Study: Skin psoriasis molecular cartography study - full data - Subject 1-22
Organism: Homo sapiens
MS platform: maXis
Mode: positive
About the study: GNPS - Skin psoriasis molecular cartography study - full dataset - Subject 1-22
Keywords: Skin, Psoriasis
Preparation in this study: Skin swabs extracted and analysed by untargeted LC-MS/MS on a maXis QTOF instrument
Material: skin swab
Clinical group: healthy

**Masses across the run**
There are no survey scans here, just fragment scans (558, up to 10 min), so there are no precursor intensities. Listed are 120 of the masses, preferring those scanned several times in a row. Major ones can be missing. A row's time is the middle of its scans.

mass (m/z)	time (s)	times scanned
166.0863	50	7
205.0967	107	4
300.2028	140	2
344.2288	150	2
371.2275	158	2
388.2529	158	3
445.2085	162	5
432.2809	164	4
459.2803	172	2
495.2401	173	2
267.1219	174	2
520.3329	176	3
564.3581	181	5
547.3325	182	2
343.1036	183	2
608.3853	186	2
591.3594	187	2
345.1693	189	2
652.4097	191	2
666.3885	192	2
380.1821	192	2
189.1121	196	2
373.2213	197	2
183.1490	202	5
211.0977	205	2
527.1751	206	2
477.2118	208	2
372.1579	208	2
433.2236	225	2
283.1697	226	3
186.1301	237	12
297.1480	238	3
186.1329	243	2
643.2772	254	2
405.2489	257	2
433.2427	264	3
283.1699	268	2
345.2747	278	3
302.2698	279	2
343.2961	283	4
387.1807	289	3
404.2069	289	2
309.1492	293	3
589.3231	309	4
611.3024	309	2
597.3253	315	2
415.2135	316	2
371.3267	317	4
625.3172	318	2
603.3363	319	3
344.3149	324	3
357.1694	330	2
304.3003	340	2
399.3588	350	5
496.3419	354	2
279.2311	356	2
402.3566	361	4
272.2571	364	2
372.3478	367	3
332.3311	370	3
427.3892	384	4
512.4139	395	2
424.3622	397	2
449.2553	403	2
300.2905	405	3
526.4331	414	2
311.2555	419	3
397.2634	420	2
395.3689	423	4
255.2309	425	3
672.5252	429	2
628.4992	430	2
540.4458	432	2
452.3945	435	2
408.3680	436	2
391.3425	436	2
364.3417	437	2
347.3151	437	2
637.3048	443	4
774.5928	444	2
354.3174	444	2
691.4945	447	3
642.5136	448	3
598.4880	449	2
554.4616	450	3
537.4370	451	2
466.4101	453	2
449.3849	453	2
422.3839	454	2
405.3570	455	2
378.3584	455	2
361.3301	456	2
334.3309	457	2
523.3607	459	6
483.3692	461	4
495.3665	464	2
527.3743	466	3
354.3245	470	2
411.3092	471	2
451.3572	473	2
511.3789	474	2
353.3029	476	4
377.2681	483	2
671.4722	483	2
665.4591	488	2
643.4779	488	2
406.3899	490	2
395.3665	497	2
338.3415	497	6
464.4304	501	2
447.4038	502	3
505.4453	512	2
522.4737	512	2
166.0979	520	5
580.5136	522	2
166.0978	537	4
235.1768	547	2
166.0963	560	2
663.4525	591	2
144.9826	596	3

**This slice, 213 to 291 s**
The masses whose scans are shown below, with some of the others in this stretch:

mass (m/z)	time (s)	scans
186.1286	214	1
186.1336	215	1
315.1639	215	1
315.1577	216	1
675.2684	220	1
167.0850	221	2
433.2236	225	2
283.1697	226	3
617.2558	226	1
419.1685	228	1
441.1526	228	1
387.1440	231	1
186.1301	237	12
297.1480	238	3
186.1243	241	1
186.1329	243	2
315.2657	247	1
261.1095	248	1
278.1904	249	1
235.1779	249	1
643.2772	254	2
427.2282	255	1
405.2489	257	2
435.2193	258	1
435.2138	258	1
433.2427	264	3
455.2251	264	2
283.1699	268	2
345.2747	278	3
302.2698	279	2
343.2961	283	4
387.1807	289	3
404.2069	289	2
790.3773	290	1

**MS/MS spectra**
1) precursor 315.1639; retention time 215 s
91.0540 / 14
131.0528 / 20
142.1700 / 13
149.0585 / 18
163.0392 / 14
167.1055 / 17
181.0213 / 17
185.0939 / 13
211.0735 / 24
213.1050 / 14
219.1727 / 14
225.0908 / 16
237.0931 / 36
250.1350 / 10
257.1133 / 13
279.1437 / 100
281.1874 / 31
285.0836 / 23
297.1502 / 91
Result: Losses from the precursor: 2 H2O to 279.1437. By mass alone: 91.0540 C7H7+.

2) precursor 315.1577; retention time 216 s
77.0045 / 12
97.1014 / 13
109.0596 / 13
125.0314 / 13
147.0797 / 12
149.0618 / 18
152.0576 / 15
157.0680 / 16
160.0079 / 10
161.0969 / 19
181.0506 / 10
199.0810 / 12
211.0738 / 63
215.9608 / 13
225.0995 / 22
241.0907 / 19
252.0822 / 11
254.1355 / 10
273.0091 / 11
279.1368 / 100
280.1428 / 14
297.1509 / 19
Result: Ion C19H23O4+, likely [M+H]+ of C19H22O4; structure open. Estimated probability 0.73.
Peak assignments:
  m/z 279.1368 C19H19O2+
  m/z 211.0738 C14H11O2+
  m/z 181.0506 C9H9O4+
  m/z 161.0969 C11H13O+
  m/z 147.0797 C10H11O+
  m/z 97.1014 C7H13+

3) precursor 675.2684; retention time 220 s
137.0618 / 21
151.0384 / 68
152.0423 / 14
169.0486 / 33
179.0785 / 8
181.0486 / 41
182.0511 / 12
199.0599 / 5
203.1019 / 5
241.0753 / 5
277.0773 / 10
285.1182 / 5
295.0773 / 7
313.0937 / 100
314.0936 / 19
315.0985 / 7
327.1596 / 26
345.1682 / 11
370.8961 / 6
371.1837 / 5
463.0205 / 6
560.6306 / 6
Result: Tentatively COc1cc(CC(CO)C(CO)Cc2ccc(OC3OC(COC(=O)c4ccc(O)c(OC)c4)C(O)C(O)C3O)c(OC)c2)ccc1O or a related isomer (C34H42O14, [M+H]+). Estimated probability 0.52.
Peak assignments:
  m/z 371.1837 C22H27O5+
  m/z 345.1682 C20H25O5+
  m/z 327.1596 C20H23O4+
  m/z 314.0936 C21H14O3+•
  m/z 313.0937 C14H17O8+
  m/z 295.0773 C21H11O2+
  m/z 285.1182 C10H21O9+
  m/z 277.0773 C7H17O11+
  m/z 199.0599 C9H11O5+
  m/z 181.0486 C9H9O4+
  m/z 169.0486 C8H9O4+
  m/z 151.0384 C8H7O3+
Possible structures for C34H42O14 [M+H]+ (probability):
  COc1cc(CC(CO)C(CO)Cc2ccc(OC3OC(COC(=O)c4ccc(O)c(OC)c4)C(O)C(O)C3O)c(OC)c2)ccc1O, p=44%
  not listed, p=56%

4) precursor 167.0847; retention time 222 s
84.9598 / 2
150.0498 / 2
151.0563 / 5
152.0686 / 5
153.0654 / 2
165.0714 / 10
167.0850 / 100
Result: Best ion formula, uncertain: C13H11+. A better scan would help confirm this.

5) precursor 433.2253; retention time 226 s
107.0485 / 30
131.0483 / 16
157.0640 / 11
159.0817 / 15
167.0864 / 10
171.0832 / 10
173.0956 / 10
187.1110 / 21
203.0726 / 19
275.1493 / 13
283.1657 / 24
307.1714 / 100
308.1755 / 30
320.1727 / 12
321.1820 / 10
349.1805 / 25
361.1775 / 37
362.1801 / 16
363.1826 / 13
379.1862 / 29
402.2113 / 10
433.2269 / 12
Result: Best ion formula, uncertain: C24H33O7+. A better scan would help confirm this.

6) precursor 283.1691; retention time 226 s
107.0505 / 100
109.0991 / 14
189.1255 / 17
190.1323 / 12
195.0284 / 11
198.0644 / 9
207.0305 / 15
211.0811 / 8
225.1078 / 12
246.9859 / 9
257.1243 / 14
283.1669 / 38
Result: Best ion formula, uncertain: C19H23O2+. A better scan would help confirm this.

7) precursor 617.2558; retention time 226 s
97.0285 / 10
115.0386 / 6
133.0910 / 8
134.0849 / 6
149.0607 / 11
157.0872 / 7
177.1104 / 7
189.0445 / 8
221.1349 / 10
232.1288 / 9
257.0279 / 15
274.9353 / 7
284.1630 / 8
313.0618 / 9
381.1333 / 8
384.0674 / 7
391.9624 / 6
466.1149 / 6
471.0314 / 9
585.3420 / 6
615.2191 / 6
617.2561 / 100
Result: Best ion formula, uncertain: C30H42NaO12+. A better scan would help confirm this.

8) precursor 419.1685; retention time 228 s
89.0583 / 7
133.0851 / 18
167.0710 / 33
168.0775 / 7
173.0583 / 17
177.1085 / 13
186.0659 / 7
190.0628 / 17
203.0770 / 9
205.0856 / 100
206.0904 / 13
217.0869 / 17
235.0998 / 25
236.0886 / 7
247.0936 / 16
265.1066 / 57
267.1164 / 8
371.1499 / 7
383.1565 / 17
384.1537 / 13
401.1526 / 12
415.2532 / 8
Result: [M+H]+ of C22H26O8; best candidate, uncertain: syringaresinol, COc1cc(C2OCC3C(c4cc(OC)c(O)c(OC)c4)OCC23)cc(OC)c1O. Estimated probability 0.61.
Peak assignments:
  m/z 384.1537 C22H24O6+•
  m/z 371.1499 C21H23O6+
  m/z 267.1164 C21H15+
  m/z 265.1066 C14H17O5+
  m/z 217.0869 C13H13O3+
  m/z 205.0856 C12H13O3+
  m/z 190.0628 C11H10O3+•
  m/z 173.0583 C11H9O2+
  m/z 167.0710 C9H11O3+
  m/z 133.0851 C6H13O3+
Possible structures (probability):
  syringaresinol, COc1cc(C2OCC3C(c4cc(OC)c(O)c(OC)c4)OCC23)cc(OC)c1O as [M+H]+, p=61%
  COc1cc(C2OC(c3cc(OC)c(O)c(OC)c3)C(CO)C2CO)cc(OC)c1O as [M+H-H2O]+, p=5%
  not listed, p=34%

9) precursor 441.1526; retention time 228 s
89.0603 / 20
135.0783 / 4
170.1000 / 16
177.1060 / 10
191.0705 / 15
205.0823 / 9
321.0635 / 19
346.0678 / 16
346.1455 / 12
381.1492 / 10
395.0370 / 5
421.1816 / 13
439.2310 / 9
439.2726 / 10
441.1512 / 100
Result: Appears at about the same time as scan 8, and the two masses fit one molecule, C22H26O8, as [M+H]+ there and [M+Na]+ here. So this ion is probably C22H26NaO8+.

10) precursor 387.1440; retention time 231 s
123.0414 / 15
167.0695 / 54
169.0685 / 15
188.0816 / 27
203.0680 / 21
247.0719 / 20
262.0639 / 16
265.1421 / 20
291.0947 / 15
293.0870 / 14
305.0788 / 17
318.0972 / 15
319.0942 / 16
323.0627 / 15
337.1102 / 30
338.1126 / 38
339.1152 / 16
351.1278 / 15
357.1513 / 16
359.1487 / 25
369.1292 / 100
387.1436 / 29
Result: Best ion formula, uncertain: C21H23O7+.

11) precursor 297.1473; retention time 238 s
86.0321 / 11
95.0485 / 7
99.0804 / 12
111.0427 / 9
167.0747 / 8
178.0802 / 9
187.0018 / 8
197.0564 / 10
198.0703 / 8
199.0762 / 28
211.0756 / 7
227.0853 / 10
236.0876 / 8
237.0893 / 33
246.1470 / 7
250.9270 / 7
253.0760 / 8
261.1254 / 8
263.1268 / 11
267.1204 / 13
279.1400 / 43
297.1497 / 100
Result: Ion C19H21O3+, likely [M+H]+ of C19H20O3; structure open.

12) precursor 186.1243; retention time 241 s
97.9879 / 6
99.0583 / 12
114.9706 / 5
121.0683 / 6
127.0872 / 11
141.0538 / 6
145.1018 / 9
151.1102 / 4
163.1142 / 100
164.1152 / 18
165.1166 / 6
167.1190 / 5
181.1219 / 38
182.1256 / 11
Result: By mass alone: 127.0872 C6H11N2O+.

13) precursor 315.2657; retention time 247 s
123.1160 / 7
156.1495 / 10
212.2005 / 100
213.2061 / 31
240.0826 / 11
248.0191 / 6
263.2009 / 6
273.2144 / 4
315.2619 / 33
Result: [M+H]+ of C17H34N2O3; best candidate, uncertain: 2-[3-(decanoylamino)propyl-dimethylazaniumyl]acetate, CCCCCCCCCC(=O)NCCC[N+](C)(C)CC(=O)[O-]. Estimated probability 0.52.
Peak assignments:
  m/z 315.2619 C17H35N2O3+ precursor
  m/z 212.2005 C13H26NO+
  m/z 123.1160 C9H15+
Possible structures for C17H34N2O3 [M+H]+ (probability):
  2-[3-(decanoylamino)propyl-dimethylazaniumyl]acetate, CCCCCCCCCC(=O)NCCC[N+](C)(C)CC(=O)[O-], p=52%
  not listed, p=48%

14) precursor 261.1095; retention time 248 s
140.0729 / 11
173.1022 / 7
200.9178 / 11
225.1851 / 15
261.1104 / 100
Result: Best ion formula, uncertain: C13H18NaO4+. A better scan would help confirm this.

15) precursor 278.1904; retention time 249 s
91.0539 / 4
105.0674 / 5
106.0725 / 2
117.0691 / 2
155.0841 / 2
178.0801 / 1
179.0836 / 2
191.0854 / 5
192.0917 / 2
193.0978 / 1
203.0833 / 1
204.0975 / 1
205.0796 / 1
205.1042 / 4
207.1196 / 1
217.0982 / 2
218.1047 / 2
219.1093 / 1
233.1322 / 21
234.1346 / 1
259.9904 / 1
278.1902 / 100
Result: Ion formula C20H24N+; adduct and structure open. A better scan would help confirm this. Estimated probability 0.97.
Peak assignments:
  m/z 278.1902 C20H24N+ precursor
  m/z 233.1322 C18H17+
  m/z 191.0854 C15H11+
  m/z 117.0691 C9H9+
  m/z 91.0539 C7H7+

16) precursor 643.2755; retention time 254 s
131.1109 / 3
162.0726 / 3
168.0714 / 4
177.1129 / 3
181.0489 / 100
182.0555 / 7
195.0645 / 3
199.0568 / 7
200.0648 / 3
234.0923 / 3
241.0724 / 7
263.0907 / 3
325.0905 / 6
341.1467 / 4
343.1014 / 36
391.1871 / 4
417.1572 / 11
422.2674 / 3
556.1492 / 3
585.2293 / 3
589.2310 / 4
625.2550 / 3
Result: Ion C34H43O12+, likely [M+H]+ of C34H42O12; structure open. Estimated probability 0.89. Likely class: Tannins.
Peak assignments:
  m/z 417.1572 C22H25O8+
  m/z 391.1871 C25H27O4+
  m/z 343.1014 C15H19O9+
  m/z 325.0905 C15H17O8+
  m/z 181.0489 C9H9O4+
Possible structures for C34H42O12 [M+H]+ (probability):
  COc1cc(C(=O)OCC2OC(OC(CCCCc3ccc(O)cc3)CCc3ccc(O)cc3)C(O)C(O)C2O)cc(OC)c1O (in silico), p=14%
  COc1cc(C(=O)OCC2OC(Oc3ccc(CCCCC(O)CCc4ccc(O)cc4)cc3)C(O)C(O)C2O)cc(OC)c1O (in silico), p=3%
  not listed, p=83%

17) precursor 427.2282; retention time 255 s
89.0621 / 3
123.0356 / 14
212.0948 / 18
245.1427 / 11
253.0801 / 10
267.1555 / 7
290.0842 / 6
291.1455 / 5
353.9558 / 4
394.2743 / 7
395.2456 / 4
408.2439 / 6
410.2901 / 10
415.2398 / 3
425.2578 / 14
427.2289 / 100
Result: Ion formula C20H36NaO8+; adduct and structure open. Another ion of the same compound would help confirm this.

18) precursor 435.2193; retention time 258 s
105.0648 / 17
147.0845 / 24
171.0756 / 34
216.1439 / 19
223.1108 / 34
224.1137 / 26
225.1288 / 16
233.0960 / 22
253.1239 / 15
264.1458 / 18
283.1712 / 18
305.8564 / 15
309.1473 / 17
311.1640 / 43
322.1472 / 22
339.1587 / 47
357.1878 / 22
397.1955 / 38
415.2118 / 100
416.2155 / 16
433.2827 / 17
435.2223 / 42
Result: Tentatively Triamcinolone acetonide, CC1(C)OC2CC3C4CCC5=CC(=O)C=CC5(C)C4(F)C(O)CC3(C)C2(C(=O)CO)O1 or a related isomer (C24H31FO6, [M+H]+). Estimated probability 0.55.
Peak assignments:
  m/z 435.2223 C24H32FO6+ precursor
  m/z 415.2118 C24H31O6+
  m/z 357.1878 C22H26FO3+
  m/z 309.1473 C17H22FO4+
  m/z 283.1712 C16H24FO3+
  m/z 223.1108 C16H15O+
Possible structures for C24H31FO6 [M+H]+ (probability):
  Triamcinolone acetonide, CC1(C)OC2CC3C4CCC5=CC(=O)C=CC5(C)C4(F)C(O)CC3(C)C2(C(=O)CO)O1, p=18%
  not listed, p=82%

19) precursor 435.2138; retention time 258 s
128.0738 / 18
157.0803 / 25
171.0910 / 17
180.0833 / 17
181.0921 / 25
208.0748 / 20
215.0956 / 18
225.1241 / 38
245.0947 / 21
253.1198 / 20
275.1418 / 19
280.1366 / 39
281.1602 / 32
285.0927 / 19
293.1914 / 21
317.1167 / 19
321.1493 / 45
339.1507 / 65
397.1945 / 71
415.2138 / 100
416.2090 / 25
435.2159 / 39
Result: Ion formula C24H32FO6+; adduct and structure open. A better scan would help confirm this. Much of the strong signal is not assigned to this ion.

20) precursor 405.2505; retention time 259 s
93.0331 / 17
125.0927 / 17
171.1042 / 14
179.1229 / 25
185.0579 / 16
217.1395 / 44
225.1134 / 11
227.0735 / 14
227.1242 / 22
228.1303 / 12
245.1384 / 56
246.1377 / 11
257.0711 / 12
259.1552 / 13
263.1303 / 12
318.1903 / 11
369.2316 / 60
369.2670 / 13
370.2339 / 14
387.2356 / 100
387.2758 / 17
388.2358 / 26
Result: Ion formula C20H37O8+; adduct and structure open. A better scan would help confirm this.

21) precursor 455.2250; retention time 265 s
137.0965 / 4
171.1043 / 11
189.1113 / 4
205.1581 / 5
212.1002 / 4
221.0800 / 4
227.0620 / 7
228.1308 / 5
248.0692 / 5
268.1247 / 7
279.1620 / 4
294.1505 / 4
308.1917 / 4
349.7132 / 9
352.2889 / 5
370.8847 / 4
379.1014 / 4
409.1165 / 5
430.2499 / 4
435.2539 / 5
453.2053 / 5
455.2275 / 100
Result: Best ion formula, uncertain: C21H36NaO9+. Another ion of the same compound would help confirm this.

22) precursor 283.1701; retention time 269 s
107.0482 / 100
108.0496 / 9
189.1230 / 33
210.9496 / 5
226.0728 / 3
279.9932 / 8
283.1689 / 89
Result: Ion formula C19H23O2+; adduct and structure open. A better scan would help confirm this. Estimated probability 0.93.
Peak assignments:
  m/z 283.1689 C19H23O2+ precursor
  m/z 107.0482 C7H7O+

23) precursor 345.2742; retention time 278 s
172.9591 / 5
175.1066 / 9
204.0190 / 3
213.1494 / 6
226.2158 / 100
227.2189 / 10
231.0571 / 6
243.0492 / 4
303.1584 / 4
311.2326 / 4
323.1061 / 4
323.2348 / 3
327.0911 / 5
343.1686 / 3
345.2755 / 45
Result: Best ion formula, uncertain: C18H37N2O4+. Estimated probability 0.53.
Peak assignments:
  m/z 345.2755 C18H37N2O4+ precursor
  m/z 226.2158 C14H28NO+
  m/z 213.1494 C12H21O3+
  m/z 175.1066 C7H15N2O3+
Possible structures for C18H36N2O4 [M+H]+ (probability):
  CCCCCCCCCCCC(=O)NCCN(CCO)CC(=O)O, p=35%
  not listed, p=65%

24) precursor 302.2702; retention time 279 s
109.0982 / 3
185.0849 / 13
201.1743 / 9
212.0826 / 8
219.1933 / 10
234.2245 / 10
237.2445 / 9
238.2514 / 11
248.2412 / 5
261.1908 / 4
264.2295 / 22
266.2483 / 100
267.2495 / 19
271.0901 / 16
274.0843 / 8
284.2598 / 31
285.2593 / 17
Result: Best ion formula, uncertain: C17H36NO3+. A better scan would help confirm this. Estimated probability 0.89.
Peak assignments:
  m/z 284.2598 C17H34NO2+
  m/z 266.2483 C17H32NO+
  m/z 238.2514 C16H32N+
Possible structures for C17H35NO3 [M+H]+ (probability):
  2-dodecyl-5-(hydroxymethyl)pyrrolidine-3,4-diol, CCCCCCCCCCCCC1NC(CO)C(O)C1O, p=4%
  2-(hydroxymethyl)-6-undecylpiperidine-3,4-diol, CCCCCCCCCCCC1CC(O)C(O)C(CO)N1, p=4%
  2-dodecylpiperidine-3,4,5-triol, CCCCCCCCCCCCC1NCC(O)C(O)C1O, p=4%
  2-(1-hydroxytridecyl)pyrrolidine-3,4-diol, CCCCCCCCCCCCC(O)C1NCC(O)C1O, p=3%
  not listed, p=85%

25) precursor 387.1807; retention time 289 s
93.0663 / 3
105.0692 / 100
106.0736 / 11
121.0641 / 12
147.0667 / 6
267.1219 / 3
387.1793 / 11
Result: [M+H]+ of C22H26O6; best candidate, uncertain: Cc1ccc(C2OC3COC(c4ccc(C)cc4)OC3C(C(O)CO)O2)cc1. Estimated probability 0.51.
Peak assignments:
  m/z 387.1793 C22H27O6+ precursor
  m/z 121.0641 C8H9O+
  m/z 105.0692 C8H9+
Possible structures for C22H26O6 [M+H]+ (probability):
  Cc1ccc(C2OC3COC(c4ccc(C)cc4)OC3C(C(O)CO)O2)cc1, p=51%
  Cc1ccc(C2OCC(C3OC(c4ccc(C)cc4)OC3C(O)CO)O2)cc1, p=5%
  Cc1ccc(C2OCC(C(O)C(O)C3COC(c4ccc(C)cc4)O3)O2)cc1, p=4%
  not listed, p=40%

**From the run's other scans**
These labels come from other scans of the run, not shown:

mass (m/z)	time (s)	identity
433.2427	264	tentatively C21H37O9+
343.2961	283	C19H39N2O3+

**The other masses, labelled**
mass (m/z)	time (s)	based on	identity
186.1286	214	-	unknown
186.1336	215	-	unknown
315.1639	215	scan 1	unknown
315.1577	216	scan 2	probably C19H22O4 [M+H]+
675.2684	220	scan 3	tentatively COc1cc(CC(CO)C(CO)Cc2ccc(OC3OC(COC(=O)c4ccc(O)c(OC)c4)C(O)C(O)C3O)c(OC)c2)ccc1O or an isomer, C34H42O14 [M+H]+
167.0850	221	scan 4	tentatively C13H11+
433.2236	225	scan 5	tentatively C24H33O7+
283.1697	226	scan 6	tentatively C19H23O2+
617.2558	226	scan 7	tentatively C30H42NaO12+
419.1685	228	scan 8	tentatively syringaresinol, C22H26O8 [M+H]+
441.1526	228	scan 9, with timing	probably [M+Na]+ of the molecule that gives 419.1685 (tentatively syringaresinol)
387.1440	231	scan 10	tentatively C21H23O7+
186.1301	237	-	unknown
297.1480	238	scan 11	probably C19H20O3 [M+H]+
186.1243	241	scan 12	unknown
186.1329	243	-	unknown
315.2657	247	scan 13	tentatively 2-[3-(decanoylamino)propyl-dimethylazaniumyl]acetate, C17H34N2O3 [M+H]+, usually a lab contaminant
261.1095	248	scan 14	tentatively C13H18NaO4+
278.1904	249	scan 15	probably C20H24N+
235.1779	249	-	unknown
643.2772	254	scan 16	probably C34H42O12 [M+H]+
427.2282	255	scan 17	probably C20H36NaO8+
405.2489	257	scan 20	probably C20H37O8+
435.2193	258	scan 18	tentatively Triamcinolone acetonide or an isomer, C24H31FO6 [M+H]+
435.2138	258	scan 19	probably C24H32FO6+ (the spectrum may be mixed)
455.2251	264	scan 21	tentatively C21H36NaO9+
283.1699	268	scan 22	probably C19H23O2+
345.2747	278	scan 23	tentatively C18H37N2O4+
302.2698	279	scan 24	tentatively C17H36NO3+
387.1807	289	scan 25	tentatively Cc1ccc(C2OC3COC(c4ccc(C)cc4)OC3C(C(O)CO)O2)cc1, C22H26O6 [M+H]+
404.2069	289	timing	probably [M+NH4]+ of the molecule that gives 387.1807 (C22H26O6)
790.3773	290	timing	probably [2M+NH4]+ of the molecule that gives 387.1807 (C22H26O6)

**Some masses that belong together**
- At 228 s, 2 masses probably come from one molecule, tentatively syringaresinol (C22H26O8): 419.1685 [M+H]+ and 441.1526 [M+Na]+.
- At 289 s, 3 masses probably come from one molecule, tentatively Cc1ccc(C2OC3COC(c4ccc(C)cc4)OC3C(C(O)CO)O2)cc1 (C22H26O6): 387.1807 [M+H]+, 404.2069 [M+NH4]+ and 790.3773 [2M+NH4]+.